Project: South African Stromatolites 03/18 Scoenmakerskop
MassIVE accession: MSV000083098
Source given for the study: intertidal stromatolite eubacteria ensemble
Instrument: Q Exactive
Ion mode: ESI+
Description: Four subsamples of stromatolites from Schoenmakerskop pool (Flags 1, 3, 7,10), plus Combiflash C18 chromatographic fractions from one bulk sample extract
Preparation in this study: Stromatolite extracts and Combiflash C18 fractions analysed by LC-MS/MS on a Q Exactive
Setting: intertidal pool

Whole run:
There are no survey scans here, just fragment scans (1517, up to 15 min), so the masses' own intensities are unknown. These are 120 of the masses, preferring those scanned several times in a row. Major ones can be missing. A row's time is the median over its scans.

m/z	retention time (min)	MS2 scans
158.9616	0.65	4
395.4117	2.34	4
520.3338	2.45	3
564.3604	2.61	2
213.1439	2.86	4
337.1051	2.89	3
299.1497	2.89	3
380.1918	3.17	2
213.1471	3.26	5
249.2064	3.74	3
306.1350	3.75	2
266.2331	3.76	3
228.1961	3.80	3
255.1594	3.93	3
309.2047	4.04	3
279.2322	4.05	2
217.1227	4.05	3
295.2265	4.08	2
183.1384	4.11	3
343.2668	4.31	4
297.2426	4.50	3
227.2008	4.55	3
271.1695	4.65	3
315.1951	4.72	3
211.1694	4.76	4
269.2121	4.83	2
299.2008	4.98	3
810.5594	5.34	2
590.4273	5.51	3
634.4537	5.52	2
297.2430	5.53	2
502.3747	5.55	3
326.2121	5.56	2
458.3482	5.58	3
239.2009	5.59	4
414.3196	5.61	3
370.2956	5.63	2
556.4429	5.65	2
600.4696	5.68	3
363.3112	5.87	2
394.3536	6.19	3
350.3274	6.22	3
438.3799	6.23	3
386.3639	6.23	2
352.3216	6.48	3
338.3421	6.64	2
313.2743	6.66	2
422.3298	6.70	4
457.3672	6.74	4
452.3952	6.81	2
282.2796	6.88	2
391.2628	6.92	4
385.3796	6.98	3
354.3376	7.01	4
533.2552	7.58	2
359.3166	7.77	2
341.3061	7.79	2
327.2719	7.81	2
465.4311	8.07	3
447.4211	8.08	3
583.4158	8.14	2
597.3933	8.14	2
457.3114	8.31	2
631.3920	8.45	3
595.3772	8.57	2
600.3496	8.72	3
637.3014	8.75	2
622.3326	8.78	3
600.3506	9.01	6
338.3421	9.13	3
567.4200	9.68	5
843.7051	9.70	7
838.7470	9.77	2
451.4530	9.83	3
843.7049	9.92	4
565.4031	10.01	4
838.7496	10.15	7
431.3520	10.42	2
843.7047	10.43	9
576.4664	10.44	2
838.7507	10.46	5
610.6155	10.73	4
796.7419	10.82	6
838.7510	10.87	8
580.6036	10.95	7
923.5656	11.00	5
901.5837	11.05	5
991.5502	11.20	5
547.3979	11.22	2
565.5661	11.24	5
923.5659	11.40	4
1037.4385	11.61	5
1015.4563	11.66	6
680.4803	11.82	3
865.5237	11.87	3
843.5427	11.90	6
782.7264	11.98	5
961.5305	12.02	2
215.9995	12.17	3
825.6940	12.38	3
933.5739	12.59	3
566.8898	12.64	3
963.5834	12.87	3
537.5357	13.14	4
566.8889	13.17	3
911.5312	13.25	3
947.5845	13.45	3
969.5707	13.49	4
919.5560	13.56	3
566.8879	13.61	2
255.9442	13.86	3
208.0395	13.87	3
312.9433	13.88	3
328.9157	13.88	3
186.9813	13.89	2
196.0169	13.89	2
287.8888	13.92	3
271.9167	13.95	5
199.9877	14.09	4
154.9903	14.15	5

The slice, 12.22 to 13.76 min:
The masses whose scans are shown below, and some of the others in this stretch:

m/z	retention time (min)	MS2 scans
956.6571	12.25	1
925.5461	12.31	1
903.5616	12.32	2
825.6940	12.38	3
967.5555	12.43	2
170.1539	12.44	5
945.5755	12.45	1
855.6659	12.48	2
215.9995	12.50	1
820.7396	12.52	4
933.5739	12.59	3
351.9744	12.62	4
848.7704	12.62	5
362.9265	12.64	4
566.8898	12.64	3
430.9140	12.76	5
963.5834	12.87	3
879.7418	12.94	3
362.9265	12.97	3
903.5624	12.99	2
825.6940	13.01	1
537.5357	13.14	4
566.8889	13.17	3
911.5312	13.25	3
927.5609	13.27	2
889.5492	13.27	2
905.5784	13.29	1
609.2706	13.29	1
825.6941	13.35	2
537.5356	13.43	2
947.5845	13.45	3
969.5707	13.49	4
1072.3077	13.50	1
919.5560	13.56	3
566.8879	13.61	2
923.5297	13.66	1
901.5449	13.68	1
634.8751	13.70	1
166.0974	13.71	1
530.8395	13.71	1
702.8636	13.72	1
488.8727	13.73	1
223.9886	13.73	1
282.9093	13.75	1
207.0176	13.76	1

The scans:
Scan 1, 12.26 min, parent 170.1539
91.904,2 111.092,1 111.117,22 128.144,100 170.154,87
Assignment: C10H20NO+; most likely C10H19NO as [M+H]+. No structure assigned. Confidence 0.92.
Fragment ions:
  111.117 = C8H15+ (loss of C2H5NO)
  128.144 = C8H18N+ (loss of C2H2O)
  170.154 = C10H20NO+ precursor

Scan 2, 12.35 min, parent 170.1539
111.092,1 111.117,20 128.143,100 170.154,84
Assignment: C10H20NO+; most likely C10H19NO as [M+H]+. No structure assigned. Confidence 0.90.
Fragment ions:
  111.117 = C8H15+ (loss of C2H5NO)
  128.143 = C8H18N+ (loss of C2H2O)
  170.154 = C10H20NO+ precursor

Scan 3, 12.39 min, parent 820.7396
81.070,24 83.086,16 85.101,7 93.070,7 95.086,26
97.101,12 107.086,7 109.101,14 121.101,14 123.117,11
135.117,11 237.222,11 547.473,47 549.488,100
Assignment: [M+NH4]+ of TG 48:2, C51H94O6 (rule-based lipid annotation). Sum composition; the individual chains are not resolved.
Fragment ions:
  81.070 = C6H9+
  83.086 = C6H11+
  85.101 = C6H13+
  93.070 = C7H9+
  95.086 = C7H11+
  97.101 = C7H13+
  107.086 = C8H11+
  109.101 = C8H13+
  121.101 = C9H13+
  123.117 = C9H15+
  135.117 = C10H15+
  237.222 = C16H29O+
  547.473 = C35H63O4+
  549.488 = C35H65O4+

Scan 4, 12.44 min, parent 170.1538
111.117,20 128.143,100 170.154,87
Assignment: C10H20NO+; most likely C10H19NO as [M+H]+. No structure assigned. Confidence 0.92.
Fragment ions:
  111.117 = C8H15+ (loss of C2H5NO)
  128.143 = C8H18N+ (loss of C2H2O)
  170.154 = C10H20NO+ precursor

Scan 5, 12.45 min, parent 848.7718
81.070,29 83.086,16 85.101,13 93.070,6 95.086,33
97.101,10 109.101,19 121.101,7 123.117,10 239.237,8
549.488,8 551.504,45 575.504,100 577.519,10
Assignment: Level 3: TG 50:2 | C53H98O6 | [M+NH4]+.
Fragment ions:
  81.070 = C6H9+
  83.086 = C6H11+
  85.101 = C6H13+
  93.070 = C7H9+
  95.086 = C7H11+
  97.101 = C7H13+
  109.101 = C8H13+
  121.101 = C9H13+
  123.117 = C9H15+
  239.237 = C16H31O+
  549.488 = C35H65O4+
  551.504 = C35H67O4+
  575.504 = C37H67O4+
  577.519 = C37H69O4+

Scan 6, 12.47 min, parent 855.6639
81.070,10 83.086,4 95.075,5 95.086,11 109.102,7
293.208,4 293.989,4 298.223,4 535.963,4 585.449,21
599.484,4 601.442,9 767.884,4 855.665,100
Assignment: Fragments with one fitting formula: 109.102 C8H13+, 95.086 C7H11+, 83.086 C6H11+, 81.070 C6H9+.

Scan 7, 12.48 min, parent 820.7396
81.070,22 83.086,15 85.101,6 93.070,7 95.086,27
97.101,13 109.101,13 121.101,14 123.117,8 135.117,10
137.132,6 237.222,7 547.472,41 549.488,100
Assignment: Level 3: TG 48:2 | C51H94O6 | [M+NH4]+.
Fragment ions:
  81.070 = C6H9+
  83.086 = C6H11+
  85.101 = C6H13+
  93.070 = C7H9+
  95.086 = C7H11+
  97.101 = C7H13+
  109.101 = C8H13+
  121.101 = C9H13+
  123.117 = C9H15+
  135.117 = C10H15+
  137.132 = C10H17+
  237.222 = C16H29O+
  547.472 = C35H63O4+
  549.488 = C35H65O4+

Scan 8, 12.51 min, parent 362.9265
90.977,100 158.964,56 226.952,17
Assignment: Likely salt cluster ion. Confidence 0.94.

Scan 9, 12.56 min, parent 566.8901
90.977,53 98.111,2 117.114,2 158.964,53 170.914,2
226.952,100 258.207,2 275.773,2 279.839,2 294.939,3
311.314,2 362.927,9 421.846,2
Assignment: Likely salt cluster ion. Confidence 0.80.

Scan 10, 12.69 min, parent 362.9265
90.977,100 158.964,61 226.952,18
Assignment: Likely salt cluster ion. Confidence 0.94.

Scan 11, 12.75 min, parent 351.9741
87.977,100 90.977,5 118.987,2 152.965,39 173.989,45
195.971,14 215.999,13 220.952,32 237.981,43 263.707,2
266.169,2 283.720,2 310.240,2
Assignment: Likely inorganic or metal-containing ion. Confidence 0.80.

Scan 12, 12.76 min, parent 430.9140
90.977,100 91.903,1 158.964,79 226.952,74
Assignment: Likely salt cluster ion. Confidence 0.84.

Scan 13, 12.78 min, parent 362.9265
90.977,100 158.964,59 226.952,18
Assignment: Likely salt cluster ion. Confidence 0.80.

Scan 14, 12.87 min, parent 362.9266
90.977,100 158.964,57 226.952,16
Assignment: Likely salt cluster ion. Confidence 0.94.

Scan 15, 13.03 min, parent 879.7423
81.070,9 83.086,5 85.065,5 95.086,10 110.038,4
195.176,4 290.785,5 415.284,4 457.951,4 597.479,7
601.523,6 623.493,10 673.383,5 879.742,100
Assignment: The ion is C55H100NaO6+. A better scan would help confirm this.

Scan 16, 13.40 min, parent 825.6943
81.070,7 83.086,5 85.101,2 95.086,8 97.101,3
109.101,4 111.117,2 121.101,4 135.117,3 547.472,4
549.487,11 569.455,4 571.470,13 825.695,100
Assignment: Tentative composition C51H94NaO6+.
Fragment ions:
  81.070 = C6H9+
  83.086 = C6H11+
  85.101 = C6H13+
  95.086 = C7H11+
  97.101 = C7H13+
  109.101 = C8H13+
  111.117 = C8H15+
  121.101 = C9H13+
  135.117 = C10H15+
  569.455 = C35H62NaO4+
  571.470 = C35H64NaO4+
  825.695 = C51H94NaO6+ precursor

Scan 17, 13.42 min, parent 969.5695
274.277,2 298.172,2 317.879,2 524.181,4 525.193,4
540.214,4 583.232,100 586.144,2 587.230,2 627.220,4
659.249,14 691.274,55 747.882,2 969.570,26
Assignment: Tentative composition C57H78N4NaO8+. This ion alone may not settle the call. Confidence 0.56.
Fragment ions:
  627.220 = C35H32N4NaO6+
  659.249 = C36H36N4NaO7+
  969.570 = C57H78N4NaO8+ precursor

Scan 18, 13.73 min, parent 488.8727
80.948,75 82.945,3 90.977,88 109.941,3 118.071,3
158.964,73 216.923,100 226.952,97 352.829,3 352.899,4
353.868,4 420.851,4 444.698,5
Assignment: Likely inorganic or metal-containing ion. Confidence 0.80.

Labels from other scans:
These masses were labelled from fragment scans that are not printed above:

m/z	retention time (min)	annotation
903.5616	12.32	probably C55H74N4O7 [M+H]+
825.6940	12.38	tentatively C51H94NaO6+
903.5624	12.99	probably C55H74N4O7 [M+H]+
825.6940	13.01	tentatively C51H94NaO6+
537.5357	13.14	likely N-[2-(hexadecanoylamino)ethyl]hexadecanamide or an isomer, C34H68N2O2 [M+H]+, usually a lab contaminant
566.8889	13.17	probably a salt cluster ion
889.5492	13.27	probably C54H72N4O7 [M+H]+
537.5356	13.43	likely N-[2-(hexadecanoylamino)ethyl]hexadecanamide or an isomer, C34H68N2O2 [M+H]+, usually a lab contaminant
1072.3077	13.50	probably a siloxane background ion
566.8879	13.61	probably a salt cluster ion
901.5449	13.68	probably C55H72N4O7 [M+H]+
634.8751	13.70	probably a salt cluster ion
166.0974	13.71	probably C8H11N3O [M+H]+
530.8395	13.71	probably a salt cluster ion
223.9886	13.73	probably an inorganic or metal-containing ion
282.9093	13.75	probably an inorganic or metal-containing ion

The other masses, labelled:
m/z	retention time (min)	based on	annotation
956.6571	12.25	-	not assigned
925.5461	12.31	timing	probably [M+Na]+ of the molecule that gives 903.5616 (C55H74N4O7)
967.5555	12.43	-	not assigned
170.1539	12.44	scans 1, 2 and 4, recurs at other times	probably C10H19NO [M+H]+ (perhaps background, or a peak's tail)
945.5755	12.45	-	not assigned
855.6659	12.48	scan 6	not assigned
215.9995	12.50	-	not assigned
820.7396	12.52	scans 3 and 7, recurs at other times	TG 48:2, C51H94O6 [M+NH4]+ (perhaps background, or a peak's tail)
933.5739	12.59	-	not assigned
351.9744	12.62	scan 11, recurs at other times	probably an inorganic or metal-containing ion (perhaps background, or a peak's tail)
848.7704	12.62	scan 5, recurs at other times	TG 50:2, C53H98O6 [M+NH4]+ (perhaps background, or a peak's tail)
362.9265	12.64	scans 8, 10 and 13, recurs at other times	probably a salt cluster ion (perhaps background, or a peak's tail)
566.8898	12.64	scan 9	probably a salt cluster ion
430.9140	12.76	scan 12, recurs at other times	probably a salt cluster ion (perhaps background, or a peak's tail)
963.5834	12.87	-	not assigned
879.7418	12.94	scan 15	probably C55H100NaO6+
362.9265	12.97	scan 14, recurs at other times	probably a salt cluster ion (perhaps background, or a peak's tail)
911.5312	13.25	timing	probably [M+Na]+ of the molecule that gives 889.5492 (C54H72N4O7)
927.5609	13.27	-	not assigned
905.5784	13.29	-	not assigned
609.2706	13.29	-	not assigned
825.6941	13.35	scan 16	tentatively C51H94NaO6+
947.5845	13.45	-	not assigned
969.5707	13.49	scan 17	tentatively C57H78N4NaO8+
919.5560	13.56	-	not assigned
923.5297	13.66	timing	probably [M+Na]+ of the molecule that gives 901.5449 (C55H72N4O7)
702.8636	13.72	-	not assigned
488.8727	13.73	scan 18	probably an inorganic or metal-containing ion
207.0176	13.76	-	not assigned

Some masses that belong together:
- At 12.32 min, 2 masses probably come from one molecule, C55H74N4O7: 903.5616 [M+H]+ and 925.5461 [M+Na]+.
- At 13.27 min, 2 masses probably come from one molecule, C54H72N4O7: 889.5492 [M+H]+ and 911.5312 [M+Na]+.
- At 13.68 min, 2 masses probably come from one molecule, C55H72N4O7: 901.5449 [M+H]+ and 923.5297 [M+Na]+.